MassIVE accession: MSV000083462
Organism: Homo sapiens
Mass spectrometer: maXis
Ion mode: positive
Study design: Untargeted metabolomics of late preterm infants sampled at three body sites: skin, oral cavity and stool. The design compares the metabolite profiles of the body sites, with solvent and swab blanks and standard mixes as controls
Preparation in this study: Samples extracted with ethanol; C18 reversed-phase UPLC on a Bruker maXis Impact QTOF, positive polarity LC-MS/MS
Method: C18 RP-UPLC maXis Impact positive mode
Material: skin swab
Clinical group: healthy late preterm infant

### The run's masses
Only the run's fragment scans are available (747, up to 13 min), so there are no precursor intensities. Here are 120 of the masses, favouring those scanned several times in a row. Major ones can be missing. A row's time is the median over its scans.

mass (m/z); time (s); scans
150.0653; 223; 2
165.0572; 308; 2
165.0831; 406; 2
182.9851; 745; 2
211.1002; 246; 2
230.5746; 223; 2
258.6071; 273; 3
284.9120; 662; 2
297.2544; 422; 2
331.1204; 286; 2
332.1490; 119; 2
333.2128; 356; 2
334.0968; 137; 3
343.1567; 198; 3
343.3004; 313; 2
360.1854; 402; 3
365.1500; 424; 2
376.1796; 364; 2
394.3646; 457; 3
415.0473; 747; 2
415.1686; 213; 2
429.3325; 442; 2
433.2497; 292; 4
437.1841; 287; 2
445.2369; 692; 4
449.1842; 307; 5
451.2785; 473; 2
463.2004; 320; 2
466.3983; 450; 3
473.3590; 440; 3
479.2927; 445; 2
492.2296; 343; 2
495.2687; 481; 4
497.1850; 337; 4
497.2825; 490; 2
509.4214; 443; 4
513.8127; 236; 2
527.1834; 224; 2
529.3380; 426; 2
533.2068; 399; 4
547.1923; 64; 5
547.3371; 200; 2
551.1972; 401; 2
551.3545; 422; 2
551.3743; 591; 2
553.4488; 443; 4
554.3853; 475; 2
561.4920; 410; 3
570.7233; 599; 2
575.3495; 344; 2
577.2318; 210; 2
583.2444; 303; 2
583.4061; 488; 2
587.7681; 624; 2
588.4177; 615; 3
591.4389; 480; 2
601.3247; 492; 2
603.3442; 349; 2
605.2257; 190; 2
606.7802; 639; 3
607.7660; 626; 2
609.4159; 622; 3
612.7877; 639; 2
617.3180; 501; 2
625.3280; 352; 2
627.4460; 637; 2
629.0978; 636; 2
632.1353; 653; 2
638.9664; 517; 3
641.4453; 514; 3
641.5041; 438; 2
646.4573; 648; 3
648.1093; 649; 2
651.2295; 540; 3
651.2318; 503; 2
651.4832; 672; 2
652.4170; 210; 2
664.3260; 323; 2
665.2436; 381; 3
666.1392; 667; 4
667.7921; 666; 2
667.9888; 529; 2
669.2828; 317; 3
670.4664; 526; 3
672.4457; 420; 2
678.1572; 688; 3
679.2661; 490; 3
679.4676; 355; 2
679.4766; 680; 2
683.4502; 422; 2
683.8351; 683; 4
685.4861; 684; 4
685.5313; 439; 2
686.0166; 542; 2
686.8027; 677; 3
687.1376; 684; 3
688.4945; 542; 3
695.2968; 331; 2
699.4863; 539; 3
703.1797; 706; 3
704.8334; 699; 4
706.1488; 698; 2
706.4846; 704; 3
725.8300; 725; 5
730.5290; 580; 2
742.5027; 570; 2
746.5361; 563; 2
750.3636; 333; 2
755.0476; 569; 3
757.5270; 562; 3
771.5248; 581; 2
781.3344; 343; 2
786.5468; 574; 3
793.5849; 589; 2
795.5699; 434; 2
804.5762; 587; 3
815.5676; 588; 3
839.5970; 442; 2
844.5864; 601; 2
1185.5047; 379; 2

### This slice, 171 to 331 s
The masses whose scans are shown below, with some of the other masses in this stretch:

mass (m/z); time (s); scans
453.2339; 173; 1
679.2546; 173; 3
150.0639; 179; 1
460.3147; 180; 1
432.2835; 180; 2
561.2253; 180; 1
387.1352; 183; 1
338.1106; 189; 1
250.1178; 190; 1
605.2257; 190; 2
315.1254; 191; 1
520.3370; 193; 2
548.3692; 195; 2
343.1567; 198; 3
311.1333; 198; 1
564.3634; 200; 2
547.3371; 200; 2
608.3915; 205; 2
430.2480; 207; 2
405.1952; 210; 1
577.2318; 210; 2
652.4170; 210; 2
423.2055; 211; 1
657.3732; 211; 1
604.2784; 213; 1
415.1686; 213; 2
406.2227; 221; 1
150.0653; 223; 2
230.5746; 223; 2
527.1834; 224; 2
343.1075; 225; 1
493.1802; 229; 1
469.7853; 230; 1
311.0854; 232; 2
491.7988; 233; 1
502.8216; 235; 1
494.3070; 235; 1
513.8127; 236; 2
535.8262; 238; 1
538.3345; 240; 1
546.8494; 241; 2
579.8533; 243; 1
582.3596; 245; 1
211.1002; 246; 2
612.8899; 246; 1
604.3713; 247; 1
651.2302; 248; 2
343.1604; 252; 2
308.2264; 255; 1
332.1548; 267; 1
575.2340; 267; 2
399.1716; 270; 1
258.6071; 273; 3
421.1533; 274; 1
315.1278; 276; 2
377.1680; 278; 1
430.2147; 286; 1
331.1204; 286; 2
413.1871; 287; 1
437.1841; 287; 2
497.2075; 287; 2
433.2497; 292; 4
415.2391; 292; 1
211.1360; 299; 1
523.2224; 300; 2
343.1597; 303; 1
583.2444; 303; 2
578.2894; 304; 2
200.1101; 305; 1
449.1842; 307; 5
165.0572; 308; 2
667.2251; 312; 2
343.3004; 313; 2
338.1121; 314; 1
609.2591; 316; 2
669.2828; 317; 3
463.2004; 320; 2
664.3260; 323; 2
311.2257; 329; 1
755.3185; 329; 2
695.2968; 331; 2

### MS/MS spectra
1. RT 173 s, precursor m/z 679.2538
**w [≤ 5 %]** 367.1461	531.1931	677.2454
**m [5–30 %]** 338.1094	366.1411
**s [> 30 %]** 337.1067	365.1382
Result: Formula candidates: C40H39O10+ 0.16. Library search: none.

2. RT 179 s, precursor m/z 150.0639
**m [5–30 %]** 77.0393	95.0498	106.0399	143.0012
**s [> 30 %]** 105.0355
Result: Likely formula C7H7N3O ([M+H]+, ion C7H8N3O+). Much of the strong signal is not assigned to this ion.

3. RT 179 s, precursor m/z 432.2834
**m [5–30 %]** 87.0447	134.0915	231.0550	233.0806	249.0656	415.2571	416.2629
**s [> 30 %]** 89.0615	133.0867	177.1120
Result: [M+NH4]+ of C18H38O10, probably Nonaethylene glycol, OCCOCCOCCOCCOCCOCCOCCOCCOCCO. Confidence 0.86. Likely class: Organooxygen compounds.
Assigned peaks:
  415.2571 C18H39O10+ (loss of NH3)
  177.1120 C8H17O4+
  133.0867 C6H13O3+
  89.0615 C4H9O2+
  87.0447 C4H7O2+
Structure candidates for C18H38O10 [M+NH4]+, most likely first:
  Nonaethylene glycol, OCCOCCOCCOCCOCCOCCOCCOCCOCCO (0.86)
  not listed (0.14)

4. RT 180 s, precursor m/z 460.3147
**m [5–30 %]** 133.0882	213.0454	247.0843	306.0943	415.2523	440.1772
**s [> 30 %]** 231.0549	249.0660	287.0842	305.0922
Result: Ion formula probably C20H46NO10+. A better scan would help confirm this. Much of the strong signal is not assigned to this ion.

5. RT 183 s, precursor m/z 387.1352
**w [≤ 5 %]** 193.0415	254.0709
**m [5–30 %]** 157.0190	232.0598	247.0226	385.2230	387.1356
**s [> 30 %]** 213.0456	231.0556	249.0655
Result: Formula candidates: C20H20FN2O5+ 0.09. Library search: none.

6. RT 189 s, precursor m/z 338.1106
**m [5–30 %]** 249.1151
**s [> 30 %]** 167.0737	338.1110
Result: Ion formula probably C18H18NaO5+. The selected precursor is its M+1 isotope peak.

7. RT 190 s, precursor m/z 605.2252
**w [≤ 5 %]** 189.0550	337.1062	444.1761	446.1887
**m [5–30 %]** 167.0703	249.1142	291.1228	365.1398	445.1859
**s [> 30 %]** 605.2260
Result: Likely formula C28H38O13 ([M+Na]+, ion C28H38NaO13+). A better scan would help confirm this. Confidence 0.85.
Assigned peaks:
  605.2260 C28H38NaO13+ (precursor)
  337.1062 C18H18NaO5+
  249.1142 C14H17O4+
  189.0550 C11H9O3+
  167.0703 C9H11O3+

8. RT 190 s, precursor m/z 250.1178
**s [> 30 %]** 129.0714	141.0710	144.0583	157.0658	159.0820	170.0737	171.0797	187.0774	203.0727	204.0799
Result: Ion formula probably C14H17O4+. The selected precursor is its M+1 isotope peak. Confidence 0.54.

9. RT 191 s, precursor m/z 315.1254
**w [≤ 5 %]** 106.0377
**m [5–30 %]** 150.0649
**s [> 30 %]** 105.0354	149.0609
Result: Likely Diethylene glycol dibenzoate, O=C(OCCOCCOC(=O)c1ccccc1)c1ccccc1 or a close isomer (C18H18O5, [M+H]+). Confidence 0.89.
Assigned peaks:
  149.0609 C9H9O2+ (loss of C9H10O3)
  105.0354 C7H5O+
Structure candidates for C18H18O5 [M+H]+, most likely first:
  Diethylene glycol dibenzoate, O=C(OCCOCCOC(=O)c1ccccc1)c1ccccc1 (0.48)
  not listed (0.52)

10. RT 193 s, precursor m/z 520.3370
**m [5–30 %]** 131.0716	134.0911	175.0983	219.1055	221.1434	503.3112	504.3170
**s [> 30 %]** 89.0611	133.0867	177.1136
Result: [M+NH4]+ of C22H46O12, probably undecaethylene glycol, OCCOCCOCCOCCOCCOCCOCCOCCOCCOCCOCCO. Confidence 0.84. Likely class: Organooxygen compounds.
Assigned peaks:
  503.3112 C22H47O12+ (loss of NH3)
  177.1136 C8H17O4+
  175.0983 C8H15O4+
  133.0867 C6H13O3+
  131.0716 C6H11O3+
  89.0611 C4H9O2+
Structure candidates for C22H46O12 [M+NH4]+, most likely first:
  undecaethylene glycol, OCCOCCOCCOCCOCCOCCOCCOCCOCCOCCOCCO (0.84)
  not listed (0.16)

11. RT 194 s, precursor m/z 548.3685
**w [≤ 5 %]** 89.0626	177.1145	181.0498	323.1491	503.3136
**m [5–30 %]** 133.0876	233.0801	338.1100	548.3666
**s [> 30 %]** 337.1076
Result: Ion formula probably C24H54NO12+. A better scan would help confirm this. Much of the strong signal is not assigned to this ion.

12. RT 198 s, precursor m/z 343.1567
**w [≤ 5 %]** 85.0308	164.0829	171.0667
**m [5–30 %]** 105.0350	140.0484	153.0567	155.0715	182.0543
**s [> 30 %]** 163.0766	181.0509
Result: Ion formula probably C20H23O5+. Confidence 0.70.
Assigned peaks:
  181.0509 C9H9O4+ (loss of C11H14O)
  163.0766 C10H11O2+ (loss of C10H12O3)
  155.0715 C8H11O3+ (loss of C12H12O2)
  153.0567 C8H9O3+ (loss of C12H14O2)
  105.0350 C7H5O+
Structure candidates for C20H22O5 [M+H]+, most likely first:
  Di(propylene glycol) dibenzoate, CC(COCC(C)OC(=O)c1ccccc1)OC(=O)c1ccccc1 (0.13)
  2-(2-benzoyloxypropoxy)propyl benzoate, CC(COC(=O)c1ccccc1)OCC(C)OC(=O)c1ccccc1 (0.07)
  not listed (0.80)

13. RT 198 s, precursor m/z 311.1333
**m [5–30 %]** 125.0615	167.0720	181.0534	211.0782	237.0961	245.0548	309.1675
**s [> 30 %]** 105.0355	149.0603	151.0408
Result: Formula candidates: C16H23O4S+ 0.15. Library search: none.

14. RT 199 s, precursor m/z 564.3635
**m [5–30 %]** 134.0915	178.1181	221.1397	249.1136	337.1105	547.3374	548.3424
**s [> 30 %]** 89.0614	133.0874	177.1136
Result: dodecaethylene glycol, OCCOCCOCCOCCOCCOCCOCCOCCOCCOCCOCCOCCO; C24H50O13, [M+NH4]+. No standard was run. Confidence 0.94. Likely class: Organooxygen compounds.
Assigned peaks:
  547.3374 C24H51O13+ (loss of NH3)
  249.1136 C14H17O4+
  221.1397 C10H21O5+
  177.1136 C8H17O4+
  133.0874 C6H13O3+
  89.0614 C4H9O2+
Structure candidates for C24H50O13 [M+NH4]+, most likely first:
  dodecaethylene glycol, OCCOCCOCCOCCOCCOCCOCCOCCOCCOCCOCCOCCO (0.94)
  not listed (0.06)

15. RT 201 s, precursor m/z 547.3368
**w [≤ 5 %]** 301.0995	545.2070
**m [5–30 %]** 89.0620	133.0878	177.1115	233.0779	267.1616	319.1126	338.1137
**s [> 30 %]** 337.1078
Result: Appears at about the same time as scan 14, and the two masses fit one molecule, C24H50O13, as [M+NH4]+ there and [M+H]+ here. The ion is then C24H51O13+.

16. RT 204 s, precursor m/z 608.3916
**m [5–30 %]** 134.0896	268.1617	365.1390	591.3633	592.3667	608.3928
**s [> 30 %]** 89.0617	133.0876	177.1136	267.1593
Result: Tentatively HO-PEG13-OH, OCCOCCOCCOCCOCCOCCOCCOCCOCCOCCOCCOCCOCCO (C26H54O14, [M+NH4]+). Confidence 0.61. Likely class: Organooxygen compounds.
Assigned peaks:
  608.3928 C26H58NO14+ (precursor)
  591.3633 C26H55O14+ (loss of NH3)
  267.1593 C15H23O4+
  177.1136 C8H17O4+
  133.0876 C6H13O3+
  89.0617 C4H9O2+
Structure candidates for C26H54O14 [M+NH4]+, most likely first:
  HO-PEG13-OH, OCCOCCOCCOCCOCCOCCOCCOCCOCCOCCOCCOCCOCCO (0.61)
  not listed (0.39)

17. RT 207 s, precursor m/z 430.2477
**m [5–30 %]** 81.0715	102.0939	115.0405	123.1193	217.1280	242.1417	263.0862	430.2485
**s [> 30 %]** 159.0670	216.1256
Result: [M+H]+ of C21H35NO8, probably COC(=O)CCC(=O)OCCN1C(C)(C)CC(OC(=O)CCC(=O)OC)CC1(C)C. Confidence 0.77. Likely class: Carboxylic acids and derivatives.
Assigned peaks:
  430.2485 C21H36NO8+ (precursor)
  242.1417 C12H20NO4+ (loss of C9H16O4)
  216.1256 C10H18NO4+
  159.0670 C7H11O4+
  115.0405 C5H7O3+
  81.0715 C6H9+
Structure candidates for C21H35NO8 [M+H]+, most likely first:
  COC(=O)CCC(=O)OCCN1C(C)(C)CC(OC(=O)CCC(=O)OC)CC1(C)C (0.77)
  not listed (0.23)

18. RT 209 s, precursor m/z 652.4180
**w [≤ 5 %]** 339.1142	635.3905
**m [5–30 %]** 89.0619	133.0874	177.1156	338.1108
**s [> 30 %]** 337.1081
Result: Ion formula probably C28H62NO15+.

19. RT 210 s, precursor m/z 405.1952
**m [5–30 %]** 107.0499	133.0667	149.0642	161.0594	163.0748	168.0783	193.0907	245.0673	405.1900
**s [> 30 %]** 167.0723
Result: Likely formula C22H28O7 ([M+H]+, ion C22H29O7+). A better scan would help confirm this. Confidence 0.72.
Assigned peaks:
  405.1900 C22H29O7+ (precursor)
  245.0673 C10H13O7+ (loss of C12H16)
  167.0723 C9H11O3+
  163.0748 C10H11O2+
  161.0594 C10H9O2+
  133.0667 C9H9O+
  107.0499 C7H7O+

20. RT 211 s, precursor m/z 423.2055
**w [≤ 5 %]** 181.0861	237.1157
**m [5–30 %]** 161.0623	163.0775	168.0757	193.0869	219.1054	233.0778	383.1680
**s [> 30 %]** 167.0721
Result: Tentatively 5,5'-Dimethoxysecoisolariciresinol, COc1cc(CC(CO)C(CO)Cc2cc(OC)c(O)c(OC)c2)cc(OC)c1O (C22H30O8, [M+H]+). A better scan would help confirm this. Confidence 0.52.
Assigned peaks:
  383.1680 C19H27O8+ (loss of C3H4)
  193.0869 C11H13O3+
  181.0861 C10H13O3+
  167.0721 C9H11O3+
  163.0775 C10H11O2+
Structure candidates for C22H30O8 [M+H]+, most likely first:
  5,5'-Dimethoxysecoisolariciresinol, COc1cc(CC(CO)C(CO)Cc2cc(OC)c(O)c(OC)c2)cc(OC)c1O (0.52)
  COc1cc(CC(O)C(O)CC(O)CCc2cc(OC)c(O)c(OC)c2)ccc1O (0.03)
  not listed (0.45)

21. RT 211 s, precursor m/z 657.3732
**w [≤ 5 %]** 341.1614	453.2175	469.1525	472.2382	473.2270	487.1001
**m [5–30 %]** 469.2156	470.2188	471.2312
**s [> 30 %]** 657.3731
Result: Ion formula probably C28H58NaO15+. This ion alone may not settle the call.

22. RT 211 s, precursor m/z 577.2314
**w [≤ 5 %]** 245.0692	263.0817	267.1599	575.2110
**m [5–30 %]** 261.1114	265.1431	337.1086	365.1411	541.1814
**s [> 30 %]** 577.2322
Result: Likely formula C27H38O12 ([M+Na]+, ion C27H38NaO12+). This ion alone may not settle the call. Confidence 0.84.

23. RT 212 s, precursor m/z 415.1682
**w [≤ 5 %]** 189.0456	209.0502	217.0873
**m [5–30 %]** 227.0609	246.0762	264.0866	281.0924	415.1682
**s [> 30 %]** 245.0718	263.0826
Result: Ion formula probably C30H23O2+. Possibly formed in the source. Much of the strong signal is not assigned to this ion.

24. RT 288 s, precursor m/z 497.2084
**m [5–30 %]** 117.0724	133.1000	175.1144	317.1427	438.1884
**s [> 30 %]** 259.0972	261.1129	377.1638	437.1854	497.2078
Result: Precursor loses C2H4O2 to 437.1854, C6H12O6 to 317.1427. Formula: undetermined. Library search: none.

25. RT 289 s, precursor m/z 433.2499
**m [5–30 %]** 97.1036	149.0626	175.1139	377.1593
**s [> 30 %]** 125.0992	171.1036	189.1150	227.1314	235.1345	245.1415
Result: Formula: undetermined. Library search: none.

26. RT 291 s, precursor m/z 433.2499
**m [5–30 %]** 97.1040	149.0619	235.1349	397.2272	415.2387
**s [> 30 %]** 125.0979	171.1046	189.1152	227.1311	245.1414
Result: Precursor loses H2O to 415.2387, 2 H2O to 397.2272. By mass alone: 125.0979 C8H13O+. Formula: undetermined. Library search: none.

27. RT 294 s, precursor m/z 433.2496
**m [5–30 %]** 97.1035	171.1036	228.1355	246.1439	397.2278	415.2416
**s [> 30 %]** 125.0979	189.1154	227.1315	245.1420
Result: Precursor loses H2O to 415.2416, 2 H2O to 397.2278. By mass alone: 125.0979 C8H13O+. Formula candidates: C19H37N4O5S+ 0.11. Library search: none.

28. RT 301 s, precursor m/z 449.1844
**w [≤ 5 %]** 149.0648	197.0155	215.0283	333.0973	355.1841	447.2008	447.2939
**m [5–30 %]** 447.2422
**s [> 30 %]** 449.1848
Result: Ion formula probably C21H30NaO9+. A better scan would help confirm this.

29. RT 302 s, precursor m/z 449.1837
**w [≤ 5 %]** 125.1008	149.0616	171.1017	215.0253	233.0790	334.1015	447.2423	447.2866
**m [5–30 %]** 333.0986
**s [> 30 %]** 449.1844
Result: Ion formula probably C21H30NaO9+. A better scan would help confirm this. Confidence 0.70.
Assigned peaks:
  449.1844 C21H30NaO9+ (precursor)
  333.0986 C15H18NaO7+ (loss of C6H12O2)
  171.1017 C9H15O3+
  149.0616 C9H9O2+

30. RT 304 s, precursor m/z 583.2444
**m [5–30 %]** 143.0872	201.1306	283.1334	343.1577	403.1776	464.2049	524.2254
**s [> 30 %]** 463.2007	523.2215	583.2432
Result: Ion formula probably C28H39O13+. A better scan would help confirm this. Confidence 0.69.
Assigned peaks:
  583.2432 C28H39O13+ (precursor)
  523.2215 C26H35O11+ (loss of C2H4O2)
  463.2007 C24H31O9+ (loss of C4H8O4)
  403.1776 C22H27O7+ (loss of C6H12O6)
  283.1334 C18H19O3+
  143.0872 C11H11+

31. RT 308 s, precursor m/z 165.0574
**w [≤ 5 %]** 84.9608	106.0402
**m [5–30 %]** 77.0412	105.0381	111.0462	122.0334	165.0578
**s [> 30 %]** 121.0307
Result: Formula candidates: C6H13O3S+ 0.23. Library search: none.

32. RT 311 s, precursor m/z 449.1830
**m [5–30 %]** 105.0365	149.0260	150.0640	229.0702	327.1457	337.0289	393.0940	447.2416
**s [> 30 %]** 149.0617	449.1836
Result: Ion formula probably C21H30NaO9+. A better scan would help confirm this. Confidence 0.82.
Assigned peaks:
  449.1836 C21H30NaO9+ (precursor)
  149.0617 C9H9O2+

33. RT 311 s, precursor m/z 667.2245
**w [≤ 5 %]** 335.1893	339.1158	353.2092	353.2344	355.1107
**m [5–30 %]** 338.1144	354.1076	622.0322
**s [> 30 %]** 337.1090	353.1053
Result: Formula candidates: C31H39O16+ 0.59. The first would be C31H38O16 as [M+H]+. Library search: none.

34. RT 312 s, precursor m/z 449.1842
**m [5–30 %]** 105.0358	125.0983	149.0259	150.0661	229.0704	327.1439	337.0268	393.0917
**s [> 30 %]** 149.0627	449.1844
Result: Ion formula probably C21H30NaO9+. A better scan would help confirm this. Much of the strong signal is not assigned to this ion.

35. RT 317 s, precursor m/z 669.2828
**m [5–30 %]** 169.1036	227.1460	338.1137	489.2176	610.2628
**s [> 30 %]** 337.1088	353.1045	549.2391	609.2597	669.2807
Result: Ion formula probably C30H46NaO15+. Confidence 0.69.
Assigned peaks:
  669.2807 C30H46NaO15+ (precursor)
  549.2391 C28H37O11+
  489.2176 C19H37O14+ (loss of C11H9NaO)
  227.1460 C16H19O+

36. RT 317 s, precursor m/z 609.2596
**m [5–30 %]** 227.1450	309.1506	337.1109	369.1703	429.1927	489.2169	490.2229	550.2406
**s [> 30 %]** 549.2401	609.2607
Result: Likely formula C28H42O13 ([M+Na]+, ion C28H42NaO13+). A better scan would help confirm this. Confidence 0.84.
Assigned peaks:
  549.2401 C28H37O11+
  489.2169 C26H33O9+
  429.1927 C22H30NaO7+ (loss of C6H12O6)
  369.1703 C20H26NaO5+
  309.1506 C20H21O3+
  227.1450 C16H19O+

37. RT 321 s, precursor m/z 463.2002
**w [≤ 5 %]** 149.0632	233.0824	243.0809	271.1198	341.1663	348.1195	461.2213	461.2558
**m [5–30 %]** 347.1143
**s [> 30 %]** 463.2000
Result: Likely formula C22H32O9 ([M+Na]+, ion C22H32NaO9+). A better scan would help confirm this. Confidence 0.82.
Assigned peaks:
  463.2000 C22H32NaO9+ (precursor)
  347.1143 C16H20NaO7+ (loss of C6H12O2)
  271.1198 C13H19O6+ (loss of C9H13NaO3)
  233.0824 C13H13O4+

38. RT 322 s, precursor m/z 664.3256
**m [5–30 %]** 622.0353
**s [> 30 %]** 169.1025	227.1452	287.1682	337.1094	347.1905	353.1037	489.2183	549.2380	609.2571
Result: Ion formula probably C30H50NO15+. This ion alone may not settle the call. Confidence 0.62.
Assigned peaks:
  549.2380 C28H37O11+
  489.2183 C19H37O14+ (loss of C11H13NO)
  353.1037 C20H17O6+
  337.1094 C20H17O5+
  227.1452 C16H19O+
  169.1025 C13H13+

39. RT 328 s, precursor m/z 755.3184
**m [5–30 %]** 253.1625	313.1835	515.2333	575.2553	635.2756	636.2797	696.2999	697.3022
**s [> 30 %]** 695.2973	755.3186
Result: Ion formula probably C34H52NaO17+. Confidence 0.67.
Assigned peaks:
  755.3186 C34H52NaO17+ (precursor)
  253.1625 C11H25O6+

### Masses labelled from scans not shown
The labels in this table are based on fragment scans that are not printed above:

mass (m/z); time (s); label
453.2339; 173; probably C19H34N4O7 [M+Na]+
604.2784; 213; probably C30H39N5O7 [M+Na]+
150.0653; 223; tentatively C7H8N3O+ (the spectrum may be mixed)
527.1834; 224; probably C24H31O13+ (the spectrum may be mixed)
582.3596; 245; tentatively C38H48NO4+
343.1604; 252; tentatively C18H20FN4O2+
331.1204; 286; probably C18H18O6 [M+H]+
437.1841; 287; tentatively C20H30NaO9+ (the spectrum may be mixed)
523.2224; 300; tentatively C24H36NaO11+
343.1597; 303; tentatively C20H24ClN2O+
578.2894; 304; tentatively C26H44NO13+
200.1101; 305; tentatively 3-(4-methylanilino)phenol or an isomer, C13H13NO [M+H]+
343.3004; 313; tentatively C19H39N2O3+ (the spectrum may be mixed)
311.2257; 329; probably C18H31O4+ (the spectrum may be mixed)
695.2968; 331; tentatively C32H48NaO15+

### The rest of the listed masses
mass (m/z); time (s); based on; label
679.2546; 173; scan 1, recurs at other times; unlabelled (perhaps background, or a peak's tail)
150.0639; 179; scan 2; probably C7H7N3O [M+H]+ (the spectrum may be mixed)
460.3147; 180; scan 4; tentatively C20H46NO10+ (the spectrum may be mixed)
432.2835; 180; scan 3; likely Nonaethylene glycol, C18H38O10 [M+NH4]+, usually a lab contaminant
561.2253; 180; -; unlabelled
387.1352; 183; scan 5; unlabelled
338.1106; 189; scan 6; perhaps an isotope peak of C18H18NaO5+
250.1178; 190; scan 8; perhaps an isotope peak of C14H17O4+
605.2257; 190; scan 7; probably C28H38O13 [M+Na]+
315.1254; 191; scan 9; likely Diethylene glycol dibenzoate or an isomer, C18H18O5 [M+H]+, usually a lab contaminant
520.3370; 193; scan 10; likely undecaethylene glycol, C22H46O12 [M+NH4]+, usually a lab contaminant
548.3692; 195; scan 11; tentatively C24H54NO12+ (the spectrum may be mixed)
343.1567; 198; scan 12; tentatively C20H23O5+
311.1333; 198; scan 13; unlabelled
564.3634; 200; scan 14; dodecaethylene glycol, C24H50O13 [M+NH4]+, usually a lab contaminant
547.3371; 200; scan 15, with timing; probably [M+H]+ of the molecule that gives 564.3634 (dodecaethylene glycol), usually a lab contaminant
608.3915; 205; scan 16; tentatively HO-PEG13-OH, C26H54O14 [M+NH4]+, usually a lab contaminant
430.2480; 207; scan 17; likely COC(=O)CCC(=O)OCCN1C(C)(C)CC(OC(=O)CCC(=O)OC)CC1(C)C, C21H35NO8 [M+H]+, usually a lab contaminant
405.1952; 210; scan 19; probably C22H28O7 [M+H]+
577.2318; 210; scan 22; probably C27H38O12 [M+Na]+
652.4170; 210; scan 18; tentatively C28H62NO15+
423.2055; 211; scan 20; tentatively 5,5'-Dimethoxysecoisolariciresinol, C22H30O8 [M+H]+
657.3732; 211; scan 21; tentatively C28H58NaO15+
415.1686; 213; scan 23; tentatively C30H23O2+ (the spectrum may be mixed)
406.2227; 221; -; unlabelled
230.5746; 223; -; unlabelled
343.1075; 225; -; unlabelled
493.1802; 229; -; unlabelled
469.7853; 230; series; likely an ethoxylated polymer, in a series with steps of C2H4O
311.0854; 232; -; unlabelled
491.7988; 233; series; likely an ethoxylated polymer, in a series with steps of C2H4O
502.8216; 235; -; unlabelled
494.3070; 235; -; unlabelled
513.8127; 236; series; likely an ethoxylated polymer, in a series with steps of C2H4O
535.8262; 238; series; likely an ethoxylated polymer, in a series with steps of C2H4O
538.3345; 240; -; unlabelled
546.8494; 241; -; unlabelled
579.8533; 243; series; likely an ethoxylated polymer, in a series with steps of C2H4O
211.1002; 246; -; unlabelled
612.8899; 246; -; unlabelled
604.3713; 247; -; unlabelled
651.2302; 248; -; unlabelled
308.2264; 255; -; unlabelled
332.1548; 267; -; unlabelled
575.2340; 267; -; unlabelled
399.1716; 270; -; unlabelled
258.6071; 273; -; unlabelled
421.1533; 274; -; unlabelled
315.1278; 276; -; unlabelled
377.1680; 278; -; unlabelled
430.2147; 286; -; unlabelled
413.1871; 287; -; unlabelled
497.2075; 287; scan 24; unlabelled
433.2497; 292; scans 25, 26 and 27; unlabelled
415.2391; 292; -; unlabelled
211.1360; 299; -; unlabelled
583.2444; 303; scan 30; tentatively C28H39O13+
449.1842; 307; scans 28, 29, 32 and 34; tentatively C21H30NaO9+
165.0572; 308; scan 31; unlabelled
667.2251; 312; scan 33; unlabelled
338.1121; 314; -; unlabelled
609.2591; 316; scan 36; probably C28H42O13 [M+Na]+
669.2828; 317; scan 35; tentatively C30H46NaO15+
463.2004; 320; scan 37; probably C22H32O9 [M+Na]+
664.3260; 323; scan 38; tentatively C30H50NO15+
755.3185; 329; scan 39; tentatively C34H52NaO17+

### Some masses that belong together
- At 200 s, 2 masses probably come from one molecule, dodecaethylene glycol (C24H50O13), usually a lab contaminant: 564.3634 [M+NH4]+ and 547.3371 [M+H]+.